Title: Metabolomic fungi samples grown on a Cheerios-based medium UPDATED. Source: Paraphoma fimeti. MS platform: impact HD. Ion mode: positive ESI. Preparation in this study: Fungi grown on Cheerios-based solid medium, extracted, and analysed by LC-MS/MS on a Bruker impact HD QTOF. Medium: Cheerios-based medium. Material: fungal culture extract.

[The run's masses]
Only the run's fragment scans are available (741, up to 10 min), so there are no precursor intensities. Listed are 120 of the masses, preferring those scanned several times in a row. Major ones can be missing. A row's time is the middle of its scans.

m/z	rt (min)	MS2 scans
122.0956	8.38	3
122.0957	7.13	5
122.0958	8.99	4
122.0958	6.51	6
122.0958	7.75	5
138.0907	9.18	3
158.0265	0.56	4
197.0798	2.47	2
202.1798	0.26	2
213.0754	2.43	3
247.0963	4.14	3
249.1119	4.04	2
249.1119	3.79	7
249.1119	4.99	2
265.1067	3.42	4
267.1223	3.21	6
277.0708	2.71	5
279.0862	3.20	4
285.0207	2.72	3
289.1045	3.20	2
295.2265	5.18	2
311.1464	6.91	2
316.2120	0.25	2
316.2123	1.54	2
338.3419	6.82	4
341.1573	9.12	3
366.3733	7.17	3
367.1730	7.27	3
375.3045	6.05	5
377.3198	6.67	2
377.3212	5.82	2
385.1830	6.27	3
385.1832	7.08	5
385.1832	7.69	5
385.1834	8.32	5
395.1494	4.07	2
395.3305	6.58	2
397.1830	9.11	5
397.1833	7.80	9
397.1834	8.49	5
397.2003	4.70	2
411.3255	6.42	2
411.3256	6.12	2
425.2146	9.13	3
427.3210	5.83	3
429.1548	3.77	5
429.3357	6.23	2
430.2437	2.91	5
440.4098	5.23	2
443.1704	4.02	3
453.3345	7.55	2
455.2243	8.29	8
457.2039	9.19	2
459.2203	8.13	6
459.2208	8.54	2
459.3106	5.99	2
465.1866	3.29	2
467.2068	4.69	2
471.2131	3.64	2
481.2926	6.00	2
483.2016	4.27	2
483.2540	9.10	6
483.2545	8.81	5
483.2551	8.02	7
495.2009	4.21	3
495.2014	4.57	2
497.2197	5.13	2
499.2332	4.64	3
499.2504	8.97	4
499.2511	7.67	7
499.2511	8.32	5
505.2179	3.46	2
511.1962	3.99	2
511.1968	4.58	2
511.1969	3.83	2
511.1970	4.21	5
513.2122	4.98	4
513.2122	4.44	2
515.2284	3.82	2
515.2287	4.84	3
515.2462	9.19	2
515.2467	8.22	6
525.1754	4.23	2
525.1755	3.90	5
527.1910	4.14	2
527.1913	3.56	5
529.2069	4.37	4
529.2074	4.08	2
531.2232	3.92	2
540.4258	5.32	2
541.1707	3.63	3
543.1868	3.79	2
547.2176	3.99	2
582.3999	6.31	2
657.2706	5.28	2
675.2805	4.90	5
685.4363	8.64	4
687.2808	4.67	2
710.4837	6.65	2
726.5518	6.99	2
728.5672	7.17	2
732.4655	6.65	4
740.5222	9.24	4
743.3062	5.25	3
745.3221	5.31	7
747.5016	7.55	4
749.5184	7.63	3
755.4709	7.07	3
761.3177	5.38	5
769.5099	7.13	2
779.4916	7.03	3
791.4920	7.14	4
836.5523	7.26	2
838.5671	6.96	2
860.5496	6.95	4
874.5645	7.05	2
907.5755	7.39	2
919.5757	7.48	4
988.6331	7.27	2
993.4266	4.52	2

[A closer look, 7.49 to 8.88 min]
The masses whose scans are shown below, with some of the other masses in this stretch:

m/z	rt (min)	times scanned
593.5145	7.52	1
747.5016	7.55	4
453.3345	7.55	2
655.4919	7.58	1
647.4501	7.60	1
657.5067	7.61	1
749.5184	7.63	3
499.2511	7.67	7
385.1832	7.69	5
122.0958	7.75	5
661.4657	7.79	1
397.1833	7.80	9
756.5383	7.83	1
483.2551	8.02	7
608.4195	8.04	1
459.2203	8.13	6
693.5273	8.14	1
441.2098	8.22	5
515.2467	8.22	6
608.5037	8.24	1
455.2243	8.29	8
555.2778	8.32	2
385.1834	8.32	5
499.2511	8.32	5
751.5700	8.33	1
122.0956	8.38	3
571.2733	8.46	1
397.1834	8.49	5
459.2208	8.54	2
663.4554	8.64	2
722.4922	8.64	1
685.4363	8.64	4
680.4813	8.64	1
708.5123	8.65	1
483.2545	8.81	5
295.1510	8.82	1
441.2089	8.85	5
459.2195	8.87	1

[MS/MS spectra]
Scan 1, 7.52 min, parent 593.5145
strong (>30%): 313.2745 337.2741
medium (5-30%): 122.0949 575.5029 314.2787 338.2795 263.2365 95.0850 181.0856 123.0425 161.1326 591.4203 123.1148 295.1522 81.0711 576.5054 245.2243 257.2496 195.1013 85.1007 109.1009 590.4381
Composition C37H69O5+; not identified further. Class: Glycerolipids.
Annotated peaks: 85.1007: C6H13+; 95.0850: C7H11+; 109.1009: C8H13+; 161.1326: C12H17+; 181.0856: C10H13O3+; 195.1013: C11H15O3+; 245.2243: C18H29+; 263.2365: C18H31O+; 313.2745: C19H37O3+; 337.2741: C21H37O3+; 575.5029: C37H67O4+

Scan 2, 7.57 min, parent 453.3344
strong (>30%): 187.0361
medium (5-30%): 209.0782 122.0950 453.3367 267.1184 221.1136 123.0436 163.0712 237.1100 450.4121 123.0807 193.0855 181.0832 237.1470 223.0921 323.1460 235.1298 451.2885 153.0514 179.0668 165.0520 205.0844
No confident formula. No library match.

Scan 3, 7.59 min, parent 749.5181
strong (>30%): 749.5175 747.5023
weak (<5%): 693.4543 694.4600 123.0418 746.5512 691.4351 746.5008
Formula candidates: C41H74NaO10+ 0.13. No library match.

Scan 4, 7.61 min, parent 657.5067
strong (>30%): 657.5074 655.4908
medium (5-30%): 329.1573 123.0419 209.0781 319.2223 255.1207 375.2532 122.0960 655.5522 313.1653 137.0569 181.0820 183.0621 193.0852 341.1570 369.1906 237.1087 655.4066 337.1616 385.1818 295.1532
Composition C39H70NaO6+; not identified further.

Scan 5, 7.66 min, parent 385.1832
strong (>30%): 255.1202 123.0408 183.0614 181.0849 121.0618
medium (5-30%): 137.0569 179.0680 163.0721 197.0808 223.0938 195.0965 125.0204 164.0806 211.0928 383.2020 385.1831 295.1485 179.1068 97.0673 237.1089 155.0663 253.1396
Tentative composition C17H30NaO8+.
Annotated peaks: 121.0618: C6H10NaO+; 125.0204: C4H6NaO3+; 155.0663: C6H12NaO3+; 163.0721: C8H12NaO2+; 179.0680: C8H12NaO3+; 179.1068: C11H15O2+; 181.0849: C10H13O3+; 183.0614: C7H12NaO4+; 197.0808: C10H13O4+; 211.0928: C9H16NaO4+; 223.0938: C10H16NaO4+; 237.1089: C11H18NaO4+; 253.1396: C12H22NaO4+; 295.1485: C14H24NaO5+; 385.1831: C17H30NaO8+ precursor

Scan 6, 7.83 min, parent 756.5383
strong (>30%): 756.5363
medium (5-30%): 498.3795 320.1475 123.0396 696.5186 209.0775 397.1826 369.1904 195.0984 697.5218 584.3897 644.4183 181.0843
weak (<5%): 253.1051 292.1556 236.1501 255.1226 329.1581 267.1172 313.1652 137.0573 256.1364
Neutral losses: C2H4O2 to 696.5186. No confident formula. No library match.

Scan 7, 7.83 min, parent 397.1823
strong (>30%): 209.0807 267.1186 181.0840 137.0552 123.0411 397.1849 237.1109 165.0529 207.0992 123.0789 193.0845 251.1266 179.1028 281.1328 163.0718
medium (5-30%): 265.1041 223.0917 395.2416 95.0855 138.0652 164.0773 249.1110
C18H30NaO8+; most likely C18H30O8 as [M+Na]+. No structure assigned. This scan alone may not settle the call.
Annotated peaks: 95.0855: C7H11+; 163.0718: C8H12NaO2+; 179.1028: C9H16NaO2+; 193.0845: C11H13O3+; 207.0992: C10H16NaO3+; 209.0807: C11H13O4+; 223.0917: C10H16NaO4+; 237.1109: C13H17O4+; 251.1266: C14H19O4+; 265.1041: C12H18NaO5+; 267.1186: C12H20NaO5+; 281.1328: C13H22NaO5+; 397.1849: C18H30NaO8+ precursor

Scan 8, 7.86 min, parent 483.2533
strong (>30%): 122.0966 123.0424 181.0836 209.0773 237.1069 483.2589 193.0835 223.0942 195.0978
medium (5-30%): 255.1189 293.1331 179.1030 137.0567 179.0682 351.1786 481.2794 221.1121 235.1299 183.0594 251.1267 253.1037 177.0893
Tentative composition C23H40NaO9+. This scan alone may not settle the call.
Annotated peaks: 179.0682: C8H12NaO3+; 179.1030: C9H16NaO2+; 181.0836: C8H14NaO3+; 193.0835: C9H14NaO3+; 195.0978: C9H16NaO3+; 209.0773: C9H14NaO4+; 235.1299: C12H20NaO3+; 251.1267: C14H19O4+; 253.1037: C11H18NaO5+; 255.1189: C11H20NaO5+; 293.1331: C14H22NaO5+; 351.1786: C17H28NaO6+; 483.2589: C23H40NaO9+ precursor

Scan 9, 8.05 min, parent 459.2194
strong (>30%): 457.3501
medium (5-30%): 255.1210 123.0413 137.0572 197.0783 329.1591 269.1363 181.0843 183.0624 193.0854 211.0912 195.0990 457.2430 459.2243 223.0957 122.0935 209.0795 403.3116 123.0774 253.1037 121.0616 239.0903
Likely magnesium adduct ion: MgC16H38N3O8Cl+.

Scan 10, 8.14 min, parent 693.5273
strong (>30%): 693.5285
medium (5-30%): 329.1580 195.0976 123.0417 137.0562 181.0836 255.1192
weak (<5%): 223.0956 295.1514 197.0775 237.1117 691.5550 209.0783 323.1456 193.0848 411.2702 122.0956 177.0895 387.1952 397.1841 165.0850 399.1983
By mass alone: 122.0956 C8H12N+. Formula candidates: C39H74NaO8+ 0.19. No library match.

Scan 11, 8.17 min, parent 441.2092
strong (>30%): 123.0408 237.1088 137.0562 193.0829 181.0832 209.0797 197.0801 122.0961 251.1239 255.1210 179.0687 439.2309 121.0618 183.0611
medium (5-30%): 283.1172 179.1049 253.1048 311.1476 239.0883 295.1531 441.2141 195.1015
C20H34NaO9+; most likely C20H34O9 as [M+Na]+. No structure assigned. This scan alone may not settle the call.
Annotated peaks: 121.0618: C6H10NaO+; 179.0687: C10H11O3+; 181.0832: C8H14NaO3+; 183.0611: C7H12NaO4+; 193.0829: C9H14NaO3+; 195.1015: C11H15O3+; 197.0801: C10H13O4+; 209.0797: C11H13O4+; 237.1088: C11H18NaO4+; 239.0883: C10H16NaO5+; 251.1239: C12H20NaO4+; 283.1172: C14H19O6+; 295.1531: C16H23O5+

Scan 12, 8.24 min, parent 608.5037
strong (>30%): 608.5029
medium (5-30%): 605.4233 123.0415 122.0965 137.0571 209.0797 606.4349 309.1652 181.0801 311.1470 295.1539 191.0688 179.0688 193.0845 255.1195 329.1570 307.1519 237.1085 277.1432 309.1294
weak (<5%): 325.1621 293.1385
Tentative composition C38H67NNaO3+. Another ion of the same compound would help confirm this.

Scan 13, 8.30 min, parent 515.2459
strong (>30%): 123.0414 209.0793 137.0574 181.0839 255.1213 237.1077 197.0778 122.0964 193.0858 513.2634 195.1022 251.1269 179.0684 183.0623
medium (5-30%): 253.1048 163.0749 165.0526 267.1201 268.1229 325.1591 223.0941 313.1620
Tentative composition C23H40NaO11+. This scan alone may not settle the call.
Annotated peaks: 163.0749: C10H11O2+; 165.0526: C7H10NaO3+; 183.0623: C7H12NaO4+; 193.0858: C11H13O3+; 195.1022: C11H15O3+; 197.0778: C8H14NaO4+; 237.1077: C11H18NaO4+; 251.1269: C14H19O4+; 325.1591: C15H26NaO6+

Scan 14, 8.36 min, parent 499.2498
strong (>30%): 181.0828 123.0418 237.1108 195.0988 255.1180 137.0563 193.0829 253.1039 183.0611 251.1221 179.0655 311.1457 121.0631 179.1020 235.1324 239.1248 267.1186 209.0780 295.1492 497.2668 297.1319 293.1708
Tentative composition C23H40NaO10+.
Annotated peaks: 121.0631: C6H10NaO+; 181.0828: C8H14NaO3+; 183.0611: C7H12NaO4+; 193.0829: C9H14NaO3+; 195.0988: C9H16NaO3+; 209.0780: C9H14NaO4+; 235.1324: C14H19O3+; 237.1108: C13H17O4+; 239.1248: C11H20NaO4+; 253.1039: C11H18NaO5+; 255.1180: C11H20NaO5+; 267.1186: C12H20NaO5+; 293.1708: C15H26NaO4+; 295.1492: C14H24NaO5+

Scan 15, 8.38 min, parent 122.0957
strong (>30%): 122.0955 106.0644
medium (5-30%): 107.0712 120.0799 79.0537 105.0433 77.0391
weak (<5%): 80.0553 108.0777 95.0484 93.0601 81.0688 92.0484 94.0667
C8H12N+; most likely C8H11N as [M+H]+. No structure assigned.
Possible structures for C8H11N [M+H]+ (probability): 2,4,6-Trimethylpyridine, Cc1cc(C)nc(C)c1 21%; 3,5-Xylidine, Cc1cc(C)cc(N)c1 4%; 2,3-Xylidine, Cc1cccc(N)c1C 3%; 2,4-Dimethylaniline, Cc1ccc(N)c(C)c1 3%; none of these 69%
Annotated peaks: 77.0391: C6H5+; 79.0537: C6H7+; 81.0688: C6H9+; 92.0484: C6H6N+; 106.0644: C7H8N+; 122.0955: C8H12N+ precursor

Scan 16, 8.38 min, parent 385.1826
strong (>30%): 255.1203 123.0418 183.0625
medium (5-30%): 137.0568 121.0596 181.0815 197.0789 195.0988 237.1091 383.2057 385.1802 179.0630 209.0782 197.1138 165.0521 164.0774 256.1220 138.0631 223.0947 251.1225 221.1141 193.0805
Tentative composition C17H30NaO8+.
Annotated peaks: 165.0521: C7H10NaO3+; 181.0815: C8H14NaO3+; 183.0625: C7H12NaO4+; 195.0988: C9H16NaO3+; 197.1138: C9H18NaO3+; 209.0782: C9H14NaO4+; 221.1141: C11H18NaO3+; 223.0947: C10H16NaO4+; 237.1091: C11H18NaO4+; 251.1225: C12H20NaO4+; 385.1802: C17H30NaO8+ precursor

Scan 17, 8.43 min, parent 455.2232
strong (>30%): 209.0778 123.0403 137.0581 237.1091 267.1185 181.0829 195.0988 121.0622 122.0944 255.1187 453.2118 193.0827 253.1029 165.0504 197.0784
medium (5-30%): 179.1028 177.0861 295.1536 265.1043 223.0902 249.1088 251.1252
C21H36NaO9+; most likely C21H36O9 as [M+Na]+. No structure assigned. This scan alone may not settle the call.
Annotated peaks: 121.0622: C6H10NaO+; 165.0504: C7H10NaO3+; 179.1028: C9H16NaO2+; 181.0829: C8H14NaO3+; 193.0827: C9H14NaO3+; 195.0988: C9H16NaO3+; 197.0784: C8H14NaO4+; 209.0778: C9H14NaO4+; 237.1091: C11H18NaO4+; 249.1088: C12H18NaO4+; 253.1029: C11H18NaO5+; 255.1187: C11H20NaO5+; 265.1043: C12H18NaO5+; 267.1185: C12H20NaO5+; 295.1536: C16H23O5+

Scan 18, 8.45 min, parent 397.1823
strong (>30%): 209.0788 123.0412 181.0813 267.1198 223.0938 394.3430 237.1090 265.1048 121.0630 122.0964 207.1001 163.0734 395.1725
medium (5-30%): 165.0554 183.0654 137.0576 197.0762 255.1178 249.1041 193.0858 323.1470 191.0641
Tentative composition C18H30NaO8+. This scan alone may not settle the call.
Annotated peaks: 121.0630: C6H10NaO+; 163.0734: C8H12NaO2+; 183.0654: C9H11O4+; 193.0858: C11H13O3+; 197.0762: C8H14NaO4+; 207.1001: C12H15O3+; 223.0938: C10H16NaO4+; 237.1090: C11H18NaO4+; 255.1178: C11H20NaO5+; 265.1048: C12H18NaO5+

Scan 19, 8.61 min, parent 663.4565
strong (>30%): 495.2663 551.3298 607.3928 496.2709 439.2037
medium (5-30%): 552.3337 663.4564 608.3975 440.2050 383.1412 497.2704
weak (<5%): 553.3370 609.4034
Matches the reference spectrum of Tris(2,4-di-tert-butylphenyl)phosphate. Formula C42H63O4P, ion [M+H]+, structure CC(C)(C)c1ccc(OP(=O)(Oc2ccc(C(C)(C)C)cc2C(C)(C)C)Oc2ccc(C(C)(C)C)cc2C(C)(C)C)c(C(C)(C)C)c1.
Annotated peaks: 383.1412: C22H24O4P+; 439.2037: C26H32O4P+; 495.2663: C30H40O4P+; 551.3298: C34H48O4P+; 607.3928: C38H56O4P+; 663.4564: C42H64O4P+ precursor

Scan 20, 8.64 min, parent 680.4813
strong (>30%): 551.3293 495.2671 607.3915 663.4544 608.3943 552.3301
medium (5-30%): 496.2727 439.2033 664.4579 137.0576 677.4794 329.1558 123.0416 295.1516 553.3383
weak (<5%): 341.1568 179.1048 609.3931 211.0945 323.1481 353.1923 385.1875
Elutes with scan 19, and together they fit one molecule, C42H63O4P, as [M+H]+ there and [M+NH4]+ here. [M+NH4]+ of C42H63O4P, probably Tris(2,4-di-tert-butylphenyl)phosphate, CC(C)(C)c1ccc(OP(=O)(Oc2ccc(C(C)(C)C)cc2C(C)(C)C)Oc2ccc(C(C)(C)C)cc2C(C)(C)C)c(C(C)(C)C)c1.
Possible structures for C42H63O4P [M+NH4]+ (probability): Tris(2,4-di-tert-butylphenyl)phosphate, CC(C)(C)c1ccc(OP(=O)(Oc2ccc(C(C)(C)C)cc2C(C)(C)C)Oc2ccc(C(C)(C)C)cc2C(C)(C)C)c(C(C)(C)C)c1 78%; none of these 22%
Annotated peaks: 439.2033: C26H32O4P+; 495.2671: C30H40O4P+; 551.3293: C34H48O4P+; 553.3383: C34H50O4P+; 607.3915: C38H56O4P+; 663.4544: C42H64O4P+

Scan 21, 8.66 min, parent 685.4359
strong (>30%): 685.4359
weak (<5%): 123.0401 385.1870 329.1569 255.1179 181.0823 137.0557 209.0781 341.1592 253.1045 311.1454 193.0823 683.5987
Elutes with scan 19, and together they fit one molecule, C42H63O4P, as [M+H]+ there and [M+Na]+ here. That would make the ion C42H63NaO4P+.

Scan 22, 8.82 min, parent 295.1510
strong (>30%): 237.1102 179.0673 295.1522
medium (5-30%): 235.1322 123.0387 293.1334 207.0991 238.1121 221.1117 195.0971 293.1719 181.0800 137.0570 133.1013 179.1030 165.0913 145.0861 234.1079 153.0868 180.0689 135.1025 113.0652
Tentative composition C14H24NaO5+. This scan alone may not settle the call.

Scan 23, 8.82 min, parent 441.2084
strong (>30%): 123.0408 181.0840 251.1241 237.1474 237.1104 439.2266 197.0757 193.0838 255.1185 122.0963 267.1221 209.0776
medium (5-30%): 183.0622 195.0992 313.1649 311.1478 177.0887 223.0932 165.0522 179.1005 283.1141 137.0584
C20H34NaO9+; most likely C20H34O9 as [M+Na]+. No structure assigned. This scan alone may not settle the call.
Annotated peaks: 165.0522: C7H10NaO3+; 177.0887: C9H14NaO2+; 183.0622: C7H12NaO4+; 195.0992: C9H16NaO3+; 209.0776: C9H14NaO4+; 223.0932: C10H16NaO4+; 237.1474: C14H21O3+; 251.1241: C12H20NaO4+; 255.1185: C11H20NaO5+; 267.1221: C14H19O5+; 283.1141: C12H20NaO6+; 313.1649: C16H25O6+

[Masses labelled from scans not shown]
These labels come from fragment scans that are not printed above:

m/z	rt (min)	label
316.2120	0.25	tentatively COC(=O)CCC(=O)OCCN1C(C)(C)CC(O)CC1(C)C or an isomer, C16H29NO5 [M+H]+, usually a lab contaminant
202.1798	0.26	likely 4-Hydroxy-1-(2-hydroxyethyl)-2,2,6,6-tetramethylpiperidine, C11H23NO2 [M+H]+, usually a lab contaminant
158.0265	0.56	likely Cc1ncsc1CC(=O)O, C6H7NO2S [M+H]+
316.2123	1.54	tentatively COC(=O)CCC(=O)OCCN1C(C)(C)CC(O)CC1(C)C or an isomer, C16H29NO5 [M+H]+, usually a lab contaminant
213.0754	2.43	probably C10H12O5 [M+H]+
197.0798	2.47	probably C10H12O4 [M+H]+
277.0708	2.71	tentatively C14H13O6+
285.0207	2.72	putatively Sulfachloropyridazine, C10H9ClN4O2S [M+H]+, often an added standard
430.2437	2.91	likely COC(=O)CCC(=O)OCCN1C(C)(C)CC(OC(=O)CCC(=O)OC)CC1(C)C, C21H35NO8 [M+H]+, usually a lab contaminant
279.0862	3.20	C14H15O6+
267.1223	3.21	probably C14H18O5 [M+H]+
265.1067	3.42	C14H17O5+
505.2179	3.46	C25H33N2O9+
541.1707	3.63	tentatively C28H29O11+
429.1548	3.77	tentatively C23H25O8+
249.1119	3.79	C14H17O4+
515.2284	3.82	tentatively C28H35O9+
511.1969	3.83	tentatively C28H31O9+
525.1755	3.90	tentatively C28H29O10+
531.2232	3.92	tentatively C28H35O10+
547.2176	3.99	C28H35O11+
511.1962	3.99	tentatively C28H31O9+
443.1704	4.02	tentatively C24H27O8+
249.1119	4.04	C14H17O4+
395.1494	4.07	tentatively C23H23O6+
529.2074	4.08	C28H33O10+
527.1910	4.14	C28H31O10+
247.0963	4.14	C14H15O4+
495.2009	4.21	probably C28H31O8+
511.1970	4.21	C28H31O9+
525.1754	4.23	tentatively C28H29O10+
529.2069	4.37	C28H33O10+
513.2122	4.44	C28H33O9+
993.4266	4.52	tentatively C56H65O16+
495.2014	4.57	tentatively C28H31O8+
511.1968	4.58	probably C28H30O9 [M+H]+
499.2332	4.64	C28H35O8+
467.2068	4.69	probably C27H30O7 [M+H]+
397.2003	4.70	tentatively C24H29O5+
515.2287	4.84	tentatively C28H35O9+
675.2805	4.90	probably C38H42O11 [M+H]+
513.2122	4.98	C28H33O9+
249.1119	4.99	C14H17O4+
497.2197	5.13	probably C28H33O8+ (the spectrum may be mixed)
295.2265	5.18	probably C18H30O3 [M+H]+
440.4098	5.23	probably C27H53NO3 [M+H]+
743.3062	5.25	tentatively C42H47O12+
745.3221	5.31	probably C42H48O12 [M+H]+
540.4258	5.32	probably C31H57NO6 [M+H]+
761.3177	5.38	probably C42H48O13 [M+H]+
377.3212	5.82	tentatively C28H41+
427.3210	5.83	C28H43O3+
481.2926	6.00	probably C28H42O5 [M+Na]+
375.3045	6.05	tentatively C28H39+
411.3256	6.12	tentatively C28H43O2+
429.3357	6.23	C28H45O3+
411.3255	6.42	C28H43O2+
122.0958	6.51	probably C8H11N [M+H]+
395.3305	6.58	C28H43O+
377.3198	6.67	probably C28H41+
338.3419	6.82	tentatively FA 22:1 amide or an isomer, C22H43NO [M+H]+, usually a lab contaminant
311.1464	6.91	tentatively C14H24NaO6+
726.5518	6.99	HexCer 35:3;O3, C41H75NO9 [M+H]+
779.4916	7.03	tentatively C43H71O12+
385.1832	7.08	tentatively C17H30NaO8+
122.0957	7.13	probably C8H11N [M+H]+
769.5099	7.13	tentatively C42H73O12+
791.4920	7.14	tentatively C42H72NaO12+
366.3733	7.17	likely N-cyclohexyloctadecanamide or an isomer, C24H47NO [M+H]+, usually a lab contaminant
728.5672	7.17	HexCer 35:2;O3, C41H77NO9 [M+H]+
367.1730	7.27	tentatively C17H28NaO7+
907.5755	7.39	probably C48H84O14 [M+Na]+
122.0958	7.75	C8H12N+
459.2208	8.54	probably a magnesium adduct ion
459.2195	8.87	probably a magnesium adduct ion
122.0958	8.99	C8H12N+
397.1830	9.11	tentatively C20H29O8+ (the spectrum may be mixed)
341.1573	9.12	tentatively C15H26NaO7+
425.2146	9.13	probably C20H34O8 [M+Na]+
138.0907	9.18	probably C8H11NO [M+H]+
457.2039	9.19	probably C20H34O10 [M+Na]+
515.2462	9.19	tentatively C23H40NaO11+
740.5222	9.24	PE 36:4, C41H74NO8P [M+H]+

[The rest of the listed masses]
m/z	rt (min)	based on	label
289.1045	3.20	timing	probably [M+Na]+ of the molecule that gives 267.1223 (C14H18O5)
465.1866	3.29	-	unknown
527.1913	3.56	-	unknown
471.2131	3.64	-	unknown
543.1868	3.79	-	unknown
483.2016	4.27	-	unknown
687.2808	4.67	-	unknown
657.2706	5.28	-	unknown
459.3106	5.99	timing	probably [M+H]+ of the molecule that gives 481.2926 (C28H42O5)
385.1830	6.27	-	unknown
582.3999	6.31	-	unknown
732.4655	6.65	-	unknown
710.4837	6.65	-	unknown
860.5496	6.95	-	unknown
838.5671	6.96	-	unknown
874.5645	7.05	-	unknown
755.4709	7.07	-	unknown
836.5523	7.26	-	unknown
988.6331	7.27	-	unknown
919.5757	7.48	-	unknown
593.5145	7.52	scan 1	C37H69O5+
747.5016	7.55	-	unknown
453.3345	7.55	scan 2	unknown
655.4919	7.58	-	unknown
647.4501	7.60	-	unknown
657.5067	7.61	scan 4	probably C39H70NaO6+
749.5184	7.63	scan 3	unknown
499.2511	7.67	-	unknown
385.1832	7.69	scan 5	tentatively C17H30NaO8+
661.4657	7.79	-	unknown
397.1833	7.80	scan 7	probably C18H30O8 [M+Na]+
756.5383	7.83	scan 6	unknown
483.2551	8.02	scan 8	tentatively C23H40NaO9+
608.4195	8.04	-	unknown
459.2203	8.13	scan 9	probably a magnesium adduct ion
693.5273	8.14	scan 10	unknown
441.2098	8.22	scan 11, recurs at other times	probably C20H34O9 [M+Na]+ (perhaps background, or a peak's tail)
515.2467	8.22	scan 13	tentatively C23H40NaO11+
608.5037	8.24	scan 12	tentatively C38H67NNaO3+
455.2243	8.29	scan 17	probably C21H36O9 [M+Na]+
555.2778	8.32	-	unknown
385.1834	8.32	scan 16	tentatively C17H30NaO8+
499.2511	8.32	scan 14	tentatively C23H40NaO10+
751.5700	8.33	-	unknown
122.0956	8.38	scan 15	probably C8H11N [M+H]+
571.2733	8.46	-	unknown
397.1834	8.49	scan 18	tentatively C18H30NaO8+
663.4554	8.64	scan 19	putatively Tris(2,4-di-tert-butylphenyl)phosphate, C42H63O4P [M+H]+, usually a lab contaminant
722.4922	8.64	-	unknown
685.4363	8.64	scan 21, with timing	probably [M+Na]+ of the molecule that gives 663.4554 (putatively Tris(2,4-di-tert-butylphenyl)phosphate), usually a lab contaminant
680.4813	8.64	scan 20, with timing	probably [M+NH4]+ of the molecule that gives 663.4554 (putatively Tris(2,4-di-tert-butylphenyl)phosphate), usually a lab contaminant
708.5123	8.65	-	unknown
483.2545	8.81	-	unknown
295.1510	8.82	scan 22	tentatively C14H24NaO5+
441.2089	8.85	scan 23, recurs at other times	probably C20H34O9 [M+Na]+ (perhaps background, or a peak's tail)
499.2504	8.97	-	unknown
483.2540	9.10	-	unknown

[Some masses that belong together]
- At 3.21 min, 2 masses probably come from one molecule, C14H18O5: 267.1223 [M+H]+ and 289.1045 [M+Na]+.
- At 6.00 min, 2 masses probably come from one molecule, C28H42O5: 481.2926 [M+Na]+ and 459.3106 [M+H]+.
- At 8.64 min, 3 masses probably come from one molecule, putatively Tris(2,4-di-tert-butylphenyl)phosphate (C42H63O4P), usually a lab contaminant: 663.4554 [M+H]+, 685.4363 [M+Na]+ and 680.4813 [M+NH4]+.